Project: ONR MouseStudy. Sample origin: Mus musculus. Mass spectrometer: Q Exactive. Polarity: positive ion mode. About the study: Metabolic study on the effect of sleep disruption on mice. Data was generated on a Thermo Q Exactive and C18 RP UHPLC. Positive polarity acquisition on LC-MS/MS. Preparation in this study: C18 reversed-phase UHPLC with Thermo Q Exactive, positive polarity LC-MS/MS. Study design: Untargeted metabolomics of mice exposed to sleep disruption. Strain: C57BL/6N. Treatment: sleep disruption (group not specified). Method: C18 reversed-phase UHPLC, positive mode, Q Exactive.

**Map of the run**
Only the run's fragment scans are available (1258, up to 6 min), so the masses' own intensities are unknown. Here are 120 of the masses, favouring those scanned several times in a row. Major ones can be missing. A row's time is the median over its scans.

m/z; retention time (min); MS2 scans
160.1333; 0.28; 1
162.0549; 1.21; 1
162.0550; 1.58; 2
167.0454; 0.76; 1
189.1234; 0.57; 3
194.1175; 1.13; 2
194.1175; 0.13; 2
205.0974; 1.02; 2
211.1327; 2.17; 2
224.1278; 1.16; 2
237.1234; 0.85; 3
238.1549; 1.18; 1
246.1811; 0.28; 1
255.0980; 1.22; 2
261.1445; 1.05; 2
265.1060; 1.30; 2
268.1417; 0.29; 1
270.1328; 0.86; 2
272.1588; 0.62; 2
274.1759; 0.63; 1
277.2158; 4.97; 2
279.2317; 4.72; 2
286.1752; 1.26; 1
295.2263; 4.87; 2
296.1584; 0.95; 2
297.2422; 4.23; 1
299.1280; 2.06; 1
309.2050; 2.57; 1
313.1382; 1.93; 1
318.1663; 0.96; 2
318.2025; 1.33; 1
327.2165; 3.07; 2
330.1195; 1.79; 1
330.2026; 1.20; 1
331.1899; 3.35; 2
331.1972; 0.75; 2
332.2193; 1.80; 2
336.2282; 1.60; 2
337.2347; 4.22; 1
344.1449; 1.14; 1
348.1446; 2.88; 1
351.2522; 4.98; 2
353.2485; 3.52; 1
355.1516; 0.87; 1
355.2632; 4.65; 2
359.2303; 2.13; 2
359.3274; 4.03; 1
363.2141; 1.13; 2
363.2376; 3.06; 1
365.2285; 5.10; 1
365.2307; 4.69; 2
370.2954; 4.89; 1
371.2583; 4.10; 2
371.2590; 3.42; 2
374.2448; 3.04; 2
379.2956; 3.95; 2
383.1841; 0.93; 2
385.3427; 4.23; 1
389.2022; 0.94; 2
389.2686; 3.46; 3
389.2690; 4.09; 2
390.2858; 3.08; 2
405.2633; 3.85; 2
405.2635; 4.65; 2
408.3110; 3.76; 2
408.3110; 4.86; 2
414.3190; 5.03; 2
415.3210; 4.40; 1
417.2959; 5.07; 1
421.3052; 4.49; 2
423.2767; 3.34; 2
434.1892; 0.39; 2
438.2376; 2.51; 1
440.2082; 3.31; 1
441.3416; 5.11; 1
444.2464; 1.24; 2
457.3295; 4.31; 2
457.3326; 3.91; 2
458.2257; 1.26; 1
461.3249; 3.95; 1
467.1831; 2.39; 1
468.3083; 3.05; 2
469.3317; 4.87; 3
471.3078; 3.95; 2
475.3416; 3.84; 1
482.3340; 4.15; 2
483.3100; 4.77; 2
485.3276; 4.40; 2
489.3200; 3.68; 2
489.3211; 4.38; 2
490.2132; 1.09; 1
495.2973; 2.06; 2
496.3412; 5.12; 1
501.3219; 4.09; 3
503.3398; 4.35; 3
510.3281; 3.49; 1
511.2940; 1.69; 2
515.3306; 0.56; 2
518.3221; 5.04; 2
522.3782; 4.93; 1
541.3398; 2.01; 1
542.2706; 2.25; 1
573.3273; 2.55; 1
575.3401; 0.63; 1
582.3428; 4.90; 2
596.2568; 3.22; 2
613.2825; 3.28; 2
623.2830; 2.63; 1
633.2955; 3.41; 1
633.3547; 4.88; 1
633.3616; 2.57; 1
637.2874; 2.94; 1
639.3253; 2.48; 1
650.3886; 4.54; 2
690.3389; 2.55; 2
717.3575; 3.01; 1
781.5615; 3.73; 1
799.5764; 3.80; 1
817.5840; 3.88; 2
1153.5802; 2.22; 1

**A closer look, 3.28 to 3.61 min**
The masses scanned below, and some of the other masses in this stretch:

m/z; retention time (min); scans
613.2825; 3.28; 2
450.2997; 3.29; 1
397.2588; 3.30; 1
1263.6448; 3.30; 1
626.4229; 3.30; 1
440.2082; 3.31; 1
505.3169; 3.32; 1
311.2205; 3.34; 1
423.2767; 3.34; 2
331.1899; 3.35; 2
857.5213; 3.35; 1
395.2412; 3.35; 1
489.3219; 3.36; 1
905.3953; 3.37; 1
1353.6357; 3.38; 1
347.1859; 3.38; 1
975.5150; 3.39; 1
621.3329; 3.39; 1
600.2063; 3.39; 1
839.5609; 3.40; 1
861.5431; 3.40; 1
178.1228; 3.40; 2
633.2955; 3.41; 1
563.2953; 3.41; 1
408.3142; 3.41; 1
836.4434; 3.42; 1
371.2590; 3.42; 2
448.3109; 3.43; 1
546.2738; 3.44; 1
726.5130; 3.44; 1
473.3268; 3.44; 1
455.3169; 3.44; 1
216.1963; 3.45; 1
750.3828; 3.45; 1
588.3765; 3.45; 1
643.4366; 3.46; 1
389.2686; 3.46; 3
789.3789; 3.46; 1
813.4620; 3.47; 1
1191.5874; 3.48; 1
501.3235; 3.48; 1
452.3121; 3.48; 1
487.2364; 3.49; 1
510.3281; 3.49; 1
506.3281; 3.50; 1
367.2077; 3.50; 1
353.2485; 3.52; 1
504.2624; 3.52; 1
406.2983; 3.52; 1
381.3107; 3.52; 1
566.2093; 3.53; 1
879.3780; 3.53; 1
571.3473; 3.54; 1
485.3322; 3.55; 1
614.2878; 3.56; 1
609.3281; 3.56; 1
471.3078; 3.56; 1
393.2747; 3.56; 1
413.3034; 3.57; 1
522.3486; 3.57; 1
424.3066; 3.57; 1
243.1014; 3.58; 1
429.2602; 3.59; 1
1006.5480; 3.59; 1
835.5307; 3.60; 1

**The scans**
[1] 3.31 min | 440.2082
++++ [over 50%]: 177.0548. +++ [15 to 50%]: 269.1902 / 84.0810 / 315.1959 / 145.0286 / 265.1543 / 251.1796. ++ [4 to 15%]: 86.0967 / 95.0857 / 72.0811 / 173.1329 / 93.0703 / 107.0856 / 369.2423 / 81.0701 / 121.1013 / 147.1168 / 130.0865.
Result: By mass alone: 173.1329 C13H17+, 147.1168 C11H15+, 121.1013 C9H13+, 107.0856 C8H11+, 95.0857 C7H11+, 93.0703 C7H9+, 86.0967 C5H12N+, 84.0810 C5H10N+, 81.0701 C6H9+, 72.0811 C4H10N+.

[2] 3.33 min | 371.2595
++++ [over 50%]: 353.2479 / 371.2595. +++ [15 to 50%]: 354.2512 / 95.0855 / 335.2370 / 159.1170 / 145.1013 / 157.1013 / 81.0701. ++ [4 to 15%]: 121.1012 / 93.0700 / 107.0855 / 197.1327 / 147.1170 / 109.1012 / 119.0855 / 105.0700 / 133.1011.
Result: Ion formula C24H35O3+; adduct and structure open. Likely class: Steroids and steroid derivatives.
Peaks:
81.0701 C6H9+
93.0700 C7H9+
95.0855 C7H11+
105.0700 C8H9+
107.0855 C8H11+
109.1012 C8H13+
119.0855 C9H11+
121.1012 C9H13+
133.1011 C10H13+
145.1013 C11H13+
147.1170 C11H15+
157.1013 C12H13+
159.1170 C12H15+
197.1327 C15H17+ (loss of C9H18O3)
335.2370 C24H31O+ (loss of 2 H2O)
353.2479 C24H33O2+ (loss of H2O)
371.2595 C24H35O3+ (precursor)

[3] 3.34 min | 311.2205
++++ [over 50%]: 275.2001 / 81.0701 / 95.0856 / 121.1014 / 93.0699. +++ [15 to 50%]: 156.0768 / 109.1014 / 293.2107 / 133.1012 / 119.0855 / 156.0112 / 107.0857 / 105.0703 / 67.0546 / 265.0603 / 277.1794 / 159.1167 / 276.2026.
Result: Level 4: C18H31O4+.
Peaks:
67.0546 C5H7+
81.0701 C6H9+
93.0699 C7H9+
95.0856 C7H11+
105.0703 C8H9+
107.0857 C8H11+
109.1014 C8H13+
119.0855 C9H11+ (loss of C9H20O4)
121.1014 C9H13+ (loss of C9H18O4)
133.1012 C10H13+ (loss of C8H18O4)
159.1167 C12H15+
275.2001 C18H27O2+ (loss of 2 H2O)
277.1794 C17H25O3+
293.2107 C18H29O3+ (loss of H2O)

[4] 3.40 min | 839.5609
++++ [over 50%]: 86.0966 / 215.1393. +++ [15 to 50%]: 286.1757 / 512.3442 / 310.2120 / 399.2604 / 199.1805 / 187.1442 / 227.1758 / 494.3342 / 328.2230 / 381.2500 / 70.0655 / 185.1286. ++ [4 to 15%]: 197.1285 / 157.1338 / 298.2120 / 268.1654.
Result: Ion formula probably C41H75N8O10+.
Peaks:
70.0655 C4H8N+
86.0966 C5H12N+
157.1338 C8H17N2O+
185.1286 C9H17N2O2+
187.1442 C9H19N2O2+
197.1285 C10H17N2O2+
199.1805 C11H23N2O+
215.1393 C10H19N2O3+
227.1758 C12H23N2O2+
268.1654 C13H22N3O3+
286.1757 C13H24N3O4+
298.2120 C15H28N3O3+
310.2120 C16H28N3O3+

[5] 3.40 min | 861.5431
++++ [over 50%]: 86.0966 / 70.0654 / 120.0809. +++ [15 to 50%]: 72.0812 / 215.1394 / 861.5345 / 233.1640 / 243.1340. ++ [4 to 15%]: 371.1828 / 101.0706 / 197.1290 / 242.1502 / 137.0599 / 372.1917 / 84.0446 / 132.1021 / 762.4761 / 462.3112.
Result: Ion formula probably C41H74N8NaO10+. Another ion of the same compound would help confirm this.
Peaks:
70.0654 C4H8N+
72.0812 C4H10N+
84.0446 C4H6NO+
86.0966 C5H12N+
101.0706 C4H9N2O+
120.0809 C8H10N+
132.1021 C6H14NO2+
137.0599 C8H9O2+
215.1394 C10H19N2O3+
861.5345 C41H74N8NaO10+ (precursor)

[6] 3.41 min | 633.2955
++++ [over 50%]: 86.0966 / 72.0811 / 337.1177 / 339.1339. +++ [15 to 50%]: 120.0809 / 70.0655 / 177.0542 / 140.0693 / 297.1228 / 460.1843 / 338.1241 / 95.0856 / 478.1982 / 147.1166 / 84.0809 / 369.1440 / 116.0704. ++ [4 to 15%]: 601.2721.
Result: Tentatively C=CC1=C(C)C(Cc2[nH]c(C3c4[nH]c(CC5NC(=O)C(C)=C5CCO)c(C)c4C(=O)C3C(=O)OC)c(CCC(=O)O)c2C)NC1=O (C34H40N4O8, [M+H]+).
Peaks:
70.0655 C4H8N+
72.0811 C4H10N+
84.0809 C5H10N+
86.0966 C5H12N+
95.0856 C7H11+
116.0704 C5H10NO2+
120.0809 C8H10N+
140.0693 C5H8N4O+•
147.1166 C11H15+
177.0542 C10H9O3+
297.1228 C17H17N2O3+
337.1177 C19H17N2O4+
339.1339 C19H19N2O4+
369.1440 C20H21N2O5+
478.1982 C26H28N3O6+ (loss of C8H13NO2)
Candidates for C34H40N4O8 [M+H]+, with the chance of each:
66% C=CC1=C(C)C(Cc2[nH]c(C3c4[nH]c(CC5NC(=O)C(C)=C5CCO)c(C)c4C(=O)C3C(=O)OC)c(CCC(=O)O)c2C)NC1=O
34% something else

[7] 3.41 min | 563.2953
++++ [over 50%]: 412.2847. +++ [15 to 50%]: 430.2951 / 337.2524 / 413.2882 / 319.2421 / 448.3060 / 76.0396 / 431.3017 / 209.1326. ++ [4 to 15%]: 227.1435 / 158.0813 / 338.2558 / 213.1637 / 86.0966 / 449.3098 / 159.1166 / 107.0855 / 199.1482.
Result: [M+NH4]+ of C26H43NO9S; a weak lead is CC(CCC(=O)NCC(=O)O)C1CCC2C3C(O)CC4CC(OS(=O)(=O)O)CCC4(C)C3CC(O)C12C or something close to it.
Peaks:
76.0396 C2H6NO2+
86.0966 C5H12N+
107.0855 C8H11+
158.0813 C7H12NO3+
159.1166 C12H15+
199.1482 C15H19+
213.1637 C16H21+
227.1435 C16H19O+
412.2847 C23H40O6+•
431.3017 C23H43O7+ (loss of C3H4N2O2S)
Candidates for C26H43NO9S [M+NH4]+, with the chance of each:
27% CC(CCC(=O)NCC(=O)O)C1CCC2C3C(O)CC4CC(OS(=O)(=O)O)CCC4(C)C3CC(O)C12C
8% CC(CCC(=O)NCC(=O)O)C1CCC2C3C(OS(=O)(=O)O)CC4CC(O)CCC4(C)C3CC(O)C12C
65% something else

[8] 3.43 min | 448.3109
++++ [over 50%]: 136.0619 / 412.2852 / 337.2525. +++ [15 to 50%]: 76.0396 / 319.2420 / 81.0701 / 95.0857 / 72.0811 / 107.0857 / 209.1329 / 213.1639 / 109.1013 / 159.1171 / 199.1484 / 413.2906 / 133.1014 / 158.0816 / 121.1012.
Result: By mass alone: 159.1171 C12H15+, 158.0816 C7H12NO3+, 133.1014 C10H13+, 121.1012 C9H13+, 109.1013 C8H13+, 107.0857 C8H11+, 95.0857 C7H11+, 81.0701 C6H9+, 76.0396 C2H6NO2+, 72.0811 C4H10N+.

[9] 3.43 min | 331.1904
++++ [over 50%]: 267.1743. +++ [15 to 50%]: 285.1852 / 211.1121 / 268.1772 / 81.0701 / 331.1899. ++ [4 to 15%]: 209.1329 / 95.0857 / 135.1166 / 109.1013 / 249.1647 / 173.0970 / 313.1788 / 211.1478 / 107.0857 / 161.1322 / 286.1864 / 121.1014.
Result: Ion C20H27O4+, likely [M+H]+ of C20H26O4; structure open.
Peaks:
81.0701 C6H9+
95.0857 C7H11+
107.0857 C8H11+
109.1013 C8H13+
121.1014 C9H13+
135.1166 C10H15+ (loss of C10H12O4)
161.1322 C12H17+ (loss of C8H10O4)
173.0970 C12H13O+ (loss of C8H14O3)
209.1329 C16H17+ (loss of C4H10O4)
211.1121 C15H15O+ (loss of C5H12O3)
211.1478 C16H19+ (loss of C4H8O4)
249.1647 C19H21+
267.1743 C19H23O+ (loss of CH2O2 + H2O)
285.1852 C19H25O2+ (loss of CH2O2)
313.1788 C20H25O3+ (loss of H2O)
331.1899 C20H27O4+ (precursor)
Candidates for C20H26O4 [M+H]+, with the chance of each:
17% 15-Hydroxy-7-oxodehydroabietic acid, CC(C)(O)c1ccc2c(c1)C(=O)CC1C(C)(C(=O)O)CCCC21C
9% C=C1C(=O)C23CCC4C(C)(C(=O)O)CCCC4(C)C2=CCC1(O)C3
7% C=C(CO)c1ccc2c(c1)C(O)CC1C(C)(C(=O)O)CCCC21C
4% C=C1C(=O)C23CC1CC=C2C1(C)CCCC(C)(C(=O)O)C1C(O)C3
63% something else

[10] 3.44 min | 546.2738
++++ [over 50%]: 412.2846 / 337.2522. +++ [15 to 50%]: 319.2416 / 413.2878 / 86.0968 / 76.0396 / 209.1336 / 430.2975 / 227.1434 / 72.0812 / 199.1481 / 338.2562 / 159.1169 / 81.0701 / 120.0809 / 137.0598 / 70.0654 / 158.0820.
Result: Ion C26H44NO9S+, likely [M+H]+ of C26H43NO9S; structure open. Likely class: Steroids and steroid derivatives.
Peaks:
70.0654 C4H8N+
72.0812 C4H10N+
76.0396 C2H6NO2+
81.0701 C6H9+
86.0968 C5H12N+
120.0809 C8H10N+
137.0598 C8H9O2+
158.0820 C7H12NO3+
159.1169 C12H15+
199.1481 C15H19+
209.1336 C16H17+
227.1434 C16H19O+
319.2416 C24H31+
337.2522 C24H33O+
412.2846 C23H40O6+•
430.2975 C23H44NO4S+ (loss of C3O5)
Candidates for C26H43NO9S [M+H]+, with the chance of each:
10% CC(CCC(=O)NCC(=O)O)C1CCC2C3C(O)CC4CC(OS(=O)(=O)O)CCC4(C)C3CC(O)C12C
5% CC(CCC(=O)NCC(=O)O)C1CCC2C3C(OS(=O)(=O)O)CC4CC(O)CCC4(C)C3CC(O)C12C
85% something else

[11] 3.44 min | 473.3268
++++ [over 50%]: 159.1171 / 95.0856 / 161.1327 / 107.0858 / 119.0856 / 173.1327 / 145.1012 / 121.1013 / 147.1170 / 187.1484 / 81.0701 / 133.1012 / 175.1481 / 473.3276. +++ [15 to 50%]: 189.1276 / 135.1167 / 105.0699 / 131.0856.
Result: By mass alone: 173.1327 C13H17+, 161.1327 C12H17+, 159.1171 C12H15+, 147.1170 C11H15+, 145.1012 C11H13+, 135.1167 C10H15+, 133.1012 C10H13+, 131.0856 C10H11+, 121.1013 C9H13+, 119.0856 C9H11+, 107.0858 C8H11+, 105.0699 C8H9+, 95.0856 C7H11+, 81.0701 C6H9+.

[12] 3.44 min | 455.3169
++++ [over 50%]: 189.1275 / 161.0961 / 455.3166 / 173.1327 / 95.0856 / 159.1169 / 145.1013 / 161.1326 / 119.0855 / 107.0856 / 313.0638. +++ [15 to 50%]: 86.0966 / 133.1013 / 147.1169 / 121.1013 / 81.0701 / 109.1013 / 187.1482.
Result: By mass alone: 173.1327 C13H17+, 161.1326 C12H17+, 159.1169 C12H15+, 147.1169 C11H15+, 145.1013 C11H13+, 133.1013 C10H13+, 121.1013 C9H13+, 119.0855 C9H11+, 109.1013 C8H13+, 107.0856 C8H11+, 95.0856 C7H11+, 86.0966 C5H12N+, 81.0701 C6H9+.

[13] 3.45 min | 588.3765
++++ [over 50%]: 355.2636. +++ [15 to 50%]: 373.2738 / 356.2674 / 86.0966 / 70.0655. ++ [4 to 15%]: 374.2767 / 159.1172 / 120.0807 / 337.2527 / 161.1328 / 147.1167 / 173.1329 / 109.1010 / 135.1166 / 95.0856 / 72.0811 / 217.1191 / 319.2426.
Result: Ion formula C30H54NO10+; adduct and structure open. Much of the strong signal is not assigned to this ion.

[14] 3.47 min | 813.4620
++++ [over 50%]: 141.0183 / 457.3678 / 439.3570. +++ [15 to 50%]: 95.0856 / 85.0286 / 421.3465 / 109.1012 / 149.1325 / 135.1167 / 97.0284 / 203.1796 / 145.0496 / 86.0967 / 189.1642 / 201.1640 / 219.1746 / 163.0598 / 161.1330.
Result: By mass alone: 161.1330 C12H17+, 149.1325 C11H17+, 135.1167 C10H15+, 109.1012 C8H13+, 95.0856 C7H11+, 86.0967 C5H12N+, 85.0286 C4H5O2+.

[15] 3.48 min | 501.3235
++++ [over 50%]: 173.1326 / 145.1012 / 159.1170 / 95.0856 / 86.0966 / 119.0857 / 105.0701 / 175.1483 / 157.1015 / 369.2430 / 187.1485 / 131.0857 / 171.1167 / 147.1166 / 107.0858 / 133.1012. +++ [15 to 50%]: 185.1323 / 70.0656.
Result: By mass alone: 173.1326 C13H17+, 171.1167 C13H15+, 159.1170 C12H15+, 157.1015 C12H13+, 147.1166 C11H15+, 145.1012 C11H13+, 133.1012 C10H13+, 131.0857 C10H11+, 119.0857 C9H11+, 107.0858 C8H11+, 105.0701 C8H9+, 95.0856 C7H11+, 86.0966 C5H12N+, 70.0656 C4H8N+.

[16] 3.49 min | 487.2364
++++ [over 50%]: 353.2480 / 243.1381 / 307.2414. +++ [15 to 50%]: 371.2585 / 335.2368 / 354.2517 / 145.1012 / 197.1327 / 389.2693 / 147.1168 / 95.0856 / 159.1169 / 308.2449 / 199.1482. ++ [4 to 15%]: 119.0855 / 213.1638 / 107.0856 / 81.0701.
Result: Ion C24H39O8S+, likely [M+H]+ of C24H38O8S; structure open. Likely class: Steroids and steroid derivatives.
Peaks:
81.0701 C6H9+
95.0856 C7H11+
107.0856 C8H11+
119.0855 C9H11+
145.1012 C11H13+
147.1168 C11H15+
159.1169 C12H15+
197.1327 C15H17+
199.1482 C15H19+
213.1638 C16H21+
243.1381 C16H19O2+
307.2414 C23H31+
389.2693 C24H37O4+ (loss of H2O4S)

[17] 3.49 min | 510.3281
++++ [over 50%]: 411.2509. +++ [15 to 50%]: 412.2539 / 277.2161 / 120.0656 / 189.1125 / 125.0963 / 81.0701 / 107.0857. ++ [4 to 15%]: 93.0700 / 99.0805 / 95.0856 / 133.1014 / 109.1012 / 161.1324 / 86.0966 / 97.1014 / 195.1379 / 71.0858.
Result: Ion formula C24H48NO10+; adduct and structure open.
Peaks:
71.0858 C5H11+
81.0701 C6H9+
93.0700 C7H9+
95.0856 C7H11+
97.1014 C7H13+
99.0805 C6H11O+
107.0857 C8H11+
109.1012 C8H13+
125.0963 C8H13O+
133.1014 C10H13+
161.1324 C12H17+
189.1125 C9H17O4+
195.1379 C12H19O2+
277.2161 C18H29O2+

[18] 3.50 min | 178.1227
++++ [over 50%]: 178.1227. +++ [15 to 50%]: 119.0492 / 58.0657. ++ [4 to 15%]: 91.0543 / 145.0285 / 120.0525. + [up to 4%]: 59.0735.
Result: Ion formula C11H16NO+; adduct and structure open.
Peaks:
58.0657 C3H8N+ (loss of C8H8O)
91.0543 C7H7+ (loss of C4H9NO)
119.0492 C8H7O+ (loss of C3H9N)
178.1227 C11H16NO+ (precursor)
Candidates for C11H16NO [M]+, with the chance of each:
34% (3-formylphenyl)methyl-trimethylazanium, C[N+](C)(C)Cc1cccc(C=O)c1
27% (2-formylphenyl)methyl-trimethylazanium, C[N+](C)(C)Cc1ccccc1C=O
16% trimethyl(phenacyl)azanium, C[N+](C)(C)CC(=O)c1ccccc1
4% (4-formylphenyl)methyl-trimethylazanium, C[N+](C)(C)Cc1ccc(C=O)cc1
19% something else

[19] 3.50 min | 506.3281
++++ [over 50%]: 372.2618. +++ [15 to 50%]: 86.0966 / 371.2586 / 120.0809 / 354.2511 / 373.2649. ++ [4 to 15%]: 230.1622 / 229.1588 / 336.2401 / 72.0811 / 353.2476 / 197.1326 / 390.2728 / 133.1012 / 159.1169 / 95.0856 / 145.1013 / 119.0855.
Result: By mass alone: 159.1169 C12H15+, 145.1013 C11H13+, 133.1012 C10H13+, 120.0809 C8H10N+, 119.0855 C9H11+, 95.0856 C7H11+, 86.0966 C5H12N+, 72.0811 C4H10N+.

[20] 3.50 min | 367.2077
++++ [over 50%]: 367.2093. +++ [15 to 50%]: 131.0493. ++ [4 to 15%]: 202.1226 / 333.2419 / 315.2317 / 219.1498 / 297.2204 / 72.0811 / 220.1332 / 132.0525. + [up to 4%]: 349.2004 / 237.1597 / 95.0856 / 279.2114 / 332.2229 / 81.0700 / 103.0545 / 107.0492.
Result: Ion formula probably C18H32NaO6+.

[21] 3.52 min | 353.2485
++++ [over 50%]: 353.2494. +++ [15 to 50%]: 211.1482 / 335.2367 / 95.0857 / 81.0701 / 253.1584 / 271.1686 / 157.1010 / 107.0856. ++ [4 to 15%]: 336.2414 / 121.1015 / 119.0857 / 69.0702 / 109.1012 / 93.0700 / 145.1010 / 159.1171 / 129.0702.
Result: By mass alone: 159.1171 C12H15+, 157.1010 C12H13+, 145.1010 C11H13+, 129.0702 C10H9+, 121.1015 C9H13+, 119.0857 C9H11+, 109.1012 C8H13+, 107.0856 C8H11+, 95.0857 C7H11+, 93.0700 C7H9+, 81.0701 C6H9+, 69.0702 C5H9+.

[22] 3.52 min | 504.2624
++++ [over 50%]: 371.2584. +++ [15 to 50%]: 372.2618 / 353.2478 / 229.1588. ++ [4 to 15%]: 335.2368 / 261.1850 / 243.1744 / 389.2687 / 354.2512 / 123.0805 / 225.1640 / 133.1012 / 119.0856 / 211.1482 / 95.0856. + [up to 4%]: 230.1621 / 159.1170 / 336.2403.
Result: Appears at about the same time as scan 16, and together they fit one molecule, C24H38O8S, as [M+H]+ there and [M+NH4]+ here. That would make the ion C24H42NO8S+.

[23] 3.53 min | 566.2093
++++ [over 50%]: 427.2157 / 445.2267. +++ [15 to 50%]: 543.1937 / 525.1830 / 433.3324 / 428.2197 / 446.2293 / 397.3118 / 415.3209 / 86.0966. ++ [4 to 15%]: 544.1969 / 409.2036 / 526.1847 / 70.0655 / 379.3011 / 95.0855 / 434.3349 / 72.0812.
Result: By mass alone: 95.0855 C7H11+, 86.0966 C5H12N+, 72.0812 C4H10N+, 70.0655 C4H8N+.

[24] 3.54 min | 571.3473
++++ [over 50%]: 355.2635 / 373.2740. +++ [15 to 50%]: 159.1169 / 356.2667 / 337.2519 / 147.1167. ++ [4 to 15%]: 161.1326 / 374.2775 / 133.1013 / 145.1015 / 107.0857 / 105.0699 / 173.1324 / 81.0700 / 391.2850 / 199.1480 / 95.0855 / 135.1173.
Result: Ion C30H51O10+, likely [M+H]+ of C30H50O10; structure open.
Peaks:
81.0700 C6H9+
95.0855 C7H11+
105.0699 C8H9+
107.0857 C8H11+
133.1013 C10H13+
135.1173 C10H15+
145.1015 C11H13+
147.1167 C11H15+
159.1169 C12H15+
161.1326 C12H17+
173.1324 C13H17+
199.1480 C15H19+
373.2740 C24H37O3+ (loss of C6H14O7)
391.2850 C24H39O4+ (loss of C6H12O6)
Candidates for C30H50O10 [M+H]+, with the chance of each:
10% CC(CCC(=O)O)C1CCC2C3C(O)C(O)C4CC(OC5OC(CO)C(O)C(O)C5O)CCC4(C)C3CCC12C
6% CC(CCC(=O)O)C1CCC2C3C(O)C(OC4OC(CO)C(O)C(O)C4O)C4CC(O)CCC4(C)C3CCC12C (in silico)
84% something else

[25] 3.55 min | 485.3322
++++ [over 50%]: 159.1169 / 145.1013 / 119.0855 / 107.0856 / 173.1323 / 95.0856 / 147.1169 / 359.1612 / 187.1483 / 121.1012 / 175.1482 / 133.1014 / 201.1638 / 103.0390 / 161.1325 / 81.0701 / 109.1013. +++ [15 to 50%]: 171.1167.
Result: By mass alone: 173.1323 C13H17+, 171.1167 C13H15+, 161.1325 C12H17+, 159.1169 C12H15+, 147.1169 C11H15+, 145.1013 C11H13+, 133.1014 C10H13+, 121.1012 C9H13+, 119.0855 C9H11+, 109.1013 C8H13+, 107.0856 C8H11+, 103.0390 C4H7O3+, 95.0856 C7H11+, 81.0701 C6H9+.

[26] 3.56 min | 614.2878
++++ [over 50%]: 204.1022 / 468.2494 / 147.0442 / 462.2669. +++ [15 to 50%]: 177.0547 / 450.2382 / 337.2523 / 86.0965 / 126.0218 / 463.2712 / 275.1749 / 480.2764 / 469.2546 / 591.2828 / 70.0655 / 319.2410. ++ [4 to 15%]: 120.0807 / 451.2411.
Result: Ion C26H49N2O10S2+, likely [M+NH4]+ of C26H45NO10S2; structure open. The selected precursor is its M+1 isotope peak.

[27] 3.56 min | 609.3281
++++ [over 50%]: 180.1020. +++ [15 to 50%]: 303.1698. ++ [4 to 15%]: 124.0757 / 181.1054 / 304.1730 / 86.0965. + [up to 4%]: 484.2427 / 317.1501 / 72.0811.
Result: Ion formula probably C33H45N4O7+.
Peaks:
86.0965 C5H12N+
124.0757 C7H10NO+
180.1020 C10H14NO2+
303.1698 C17H23N2O3+

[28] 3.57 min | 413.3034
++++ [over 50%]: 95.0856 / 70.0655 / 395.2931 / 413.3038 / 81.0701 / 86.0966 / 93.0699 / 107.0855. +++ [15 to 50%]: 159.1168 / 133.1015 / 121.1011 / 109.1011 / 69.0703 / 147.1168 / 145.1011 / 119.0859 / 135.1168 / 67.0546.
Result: Tentative formulas, best first: C22H41N2O5+, score 0.66. If right, neutral C22H40N2O5, [M+H]+. If C22H41N2O5+: assigned ions: 395.2931 C22H39N2O4+, 159.1168 C12H15+, 147.1168 C11H15+, 145.1011 C11H13+, 135.1168 C10H15+, 133.1015 C10H13+, 121.1011 C9H13+, 119.0859 C9H11+, 109.1011 C8H13+, 107.0855 C8H11+, 95.0856 C7H11+, 93.0699 C7H9+, 86.0966 C5H12N+, 81.0701 C6H9+, 70.0655 C4H8N+, 69.0703 C5H9+, 67.0546 C5H7+. Precursor loses H2O to 395.2931.

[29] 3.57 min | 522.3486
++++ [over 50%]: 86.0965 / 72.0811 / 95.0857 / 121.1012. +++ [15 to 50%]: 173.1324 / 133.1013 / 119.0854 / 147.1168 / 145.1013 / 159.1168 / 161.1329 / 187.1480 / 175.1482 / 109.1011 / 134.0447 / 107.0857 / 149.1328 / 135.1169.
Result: By mass alone: 173.1324 C13H17+, 161.1329 C12H17+, 159.1168 C12H15+, 149.1328 C11H17+, 147.1168 C11H15+, 145.1013 C11H13+, 135.1169 C10H15+, 133.1013 C10H13+, 121.1012 C9H13+, 119.0854 C9H11+, 109.1011 C8H13+, 107.0857 C8H11+, 95.0857 C7H11+, 86.0965 C5H12N+, 72.0811 C4H10N+.

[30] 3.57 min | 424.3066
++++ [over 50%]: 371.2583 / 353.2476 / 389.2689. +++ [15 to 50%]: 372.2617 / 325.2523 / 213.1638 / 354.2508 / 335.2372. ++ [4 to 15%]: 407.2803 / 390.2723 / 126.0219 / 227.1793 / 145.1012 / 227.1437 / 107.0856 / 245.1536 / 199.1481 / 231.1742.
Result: [M+NH4]+ of C24H38O5; probably 3-alpha-7-beta-12-keto, CC(CCC(=O)O)C1CCC2C3C(O)CC4CC(O)CCC4(C)C3CC(=O)C12C or a near isomer.
Peaks:
107.0856 C8H11+
145.1012 C11H13+
199.1481 C15H19+
213.1638 C16H21+
227.1437 C16H19O+
227.1793 C17H23+
231.1742 C16H23O+ (loss of C8H19NO4)
325.2523 C23H33O+
335.2372 C24H31O+
353.2476 C24H33O2+
371.2583 C24H35O3+ (loss of 2 H2O + NH3)
389.2689 C24H37O4+ (loss of H2O + NH3)
407.2803 C24H39O5+ (loss of NH3)
Candidates for C24H38O5 [M+NH4]+, with the chance of each:
47% 3-alpha-7-beta-12-keto, CC(CCC(=O)O)C1CCC2C3C(O)CC4CC(O)CCC4(C)C3CC(=O)C12C
5% CC(CCC(=O)O)C1CCC2C3C(=O)C(O)C4CC(O)CCC4(C)C3CCC12C
4% 3alpha,12beta-Dihydroxy-11-oxo-5beta-cholan-24-oic Acid, CC(CCC(=O)O)C1CCC2C3CCC4CC(O)CCC4(C)C3C(=O)C(O)C12C
3% CC(CCC(=O)O)C1CCC2C3OC(=O)CC4CC(O)CCC4(C)C3CCC12C
3% CC(CCC(=O)O)C1CC(=O)C2C3CCC4CC(O)CCC4(C)C3CC(O)C12C
38% something else

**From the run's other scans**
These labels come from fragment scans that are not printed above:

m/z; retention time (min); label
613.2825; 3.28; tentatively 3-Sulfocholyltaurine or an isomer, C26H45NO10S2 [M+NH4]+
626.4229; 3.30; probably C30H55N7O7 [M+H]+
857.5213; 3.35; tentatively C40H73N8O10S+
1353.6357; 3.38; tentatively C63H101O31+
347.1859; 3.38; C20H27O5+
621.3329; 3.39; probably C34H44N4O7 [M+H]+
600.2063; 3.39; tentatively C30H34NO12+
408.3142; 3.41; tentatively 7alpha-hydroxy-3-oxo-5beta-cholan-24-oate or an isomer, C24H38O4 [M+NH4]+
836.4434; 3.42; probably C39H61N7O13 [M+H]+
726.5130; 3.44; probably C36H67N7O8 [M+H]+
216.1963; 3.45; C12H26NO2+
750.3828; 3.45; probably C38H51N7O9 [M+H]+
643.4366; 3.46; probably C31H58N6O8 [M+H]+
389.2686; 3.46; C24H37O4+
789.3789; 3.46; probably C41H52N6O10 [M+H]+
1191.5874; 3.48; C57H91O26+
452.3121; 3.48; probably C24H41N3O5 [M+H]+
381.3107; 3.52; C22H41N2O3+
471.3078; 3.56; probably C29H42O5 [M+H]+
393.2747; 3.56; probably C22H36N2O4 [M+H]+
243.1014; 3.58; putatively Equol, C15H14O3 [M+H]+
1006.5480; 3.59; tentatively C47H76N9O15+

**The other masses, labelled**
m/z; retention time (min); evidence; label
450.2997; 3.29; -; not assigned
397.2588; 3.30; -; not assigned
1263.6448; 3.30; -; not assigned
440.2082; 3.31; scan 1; not assigned
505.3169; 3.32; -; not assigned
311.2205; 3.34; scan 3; C18H31O4+
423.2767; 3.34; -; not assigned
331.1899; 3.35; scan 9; probably C20H26O4 [M+H]+
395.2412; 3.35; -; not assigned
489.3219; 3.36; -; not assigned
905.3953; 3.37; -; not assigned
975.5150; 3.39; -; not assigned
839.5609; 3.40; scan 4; tentatively C41H75N8O10+
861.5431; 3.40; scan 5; tentatively C41H74N8NaO10+
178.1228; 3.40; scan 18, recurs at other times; C11H16NO+ (perhaps background, or a peak's tail)
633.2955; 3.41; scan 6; tentatively C=CC1=C(C)C(Cc2[nH]c(C3c4[nH]c(CC5NC(=O)C(C)=C5CCO)c(C)c4C(=O)C3C(=O)OC)c(CCC(=O)O)c2C)NC1=O, C34H40N4O8 [M+H]+
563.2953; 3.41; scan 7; tentatively CC(CCC(=O)NCC(=O)O)C1CCC2C3C(O)CC4CC(OS(=O)(=O)O)CCC4(C)C3CC(O)C12C or an isomer, C26H43NO9S [M+NH4]+
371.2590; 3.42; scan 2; C24H35O3+
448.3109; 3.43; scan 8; not assigned
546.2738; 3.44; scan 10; probably C26H43NO9S [M+H]+
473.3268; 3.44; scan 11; not assigned
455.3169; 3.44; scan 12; not assigned
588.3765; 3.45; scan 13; probably C30H54NO10+ (the spectrum may be mixed)
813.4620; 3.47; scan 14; not assigned
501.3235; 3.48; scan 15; not assigned
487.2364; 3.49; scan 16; probably C24H38O8S [M+H]+
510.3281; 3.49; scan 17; C24H48NO10+
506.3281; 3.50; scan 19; not assigned
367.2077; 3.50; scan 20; tentatively C18H32NaO6+
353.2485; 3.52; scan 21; not assigned
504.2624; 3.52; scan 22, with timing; probably [M+NH4]+ of the molecule that gives 487.2364 (C24H38O8S)
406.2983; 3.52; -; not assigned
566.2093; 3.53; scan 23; not assigned
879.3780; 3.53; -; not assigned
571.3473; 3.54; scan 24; probably C30H50O10 [M+H]+
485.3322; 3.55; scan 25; not assigned
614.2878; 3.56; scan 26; perhaps an isotope peak of C26H49N2O10S2+
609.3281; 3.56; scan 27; tentatively C33H45N4O7+
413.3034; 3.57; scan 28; not assigned
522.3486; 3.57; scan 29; not assigned
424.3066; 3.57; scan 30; likely 3-alpha-7-beta-12-keto or an isomer, C24H38O5 [M+NH4]+
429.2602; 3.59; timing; probably [M+Na]+ of the molecule that gives 424.3066 (likely 3-alpha-7-beta-12-keto or an isomer)
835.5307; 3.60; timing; probably [2M+Na]+ of the molecule that gives 424.3066 (likely 3-alpha-7-beta-12-keto or an isomer)

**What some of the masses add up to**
- At 3.49 min, 2 masses probably come from one molecule, C24H38O8S: 487.2364 [M+H]+ and 504.2624 [M+NH4]+.
- At 3.57 min, 3 masses probably come from one molecule, likely 3-alpha-7-beta-12-keto or an isomer (C24H38O5): 424.3066 [M+NH4]+, 429.2602 [M+Na]+ and 835.5307 [2M+Na]+.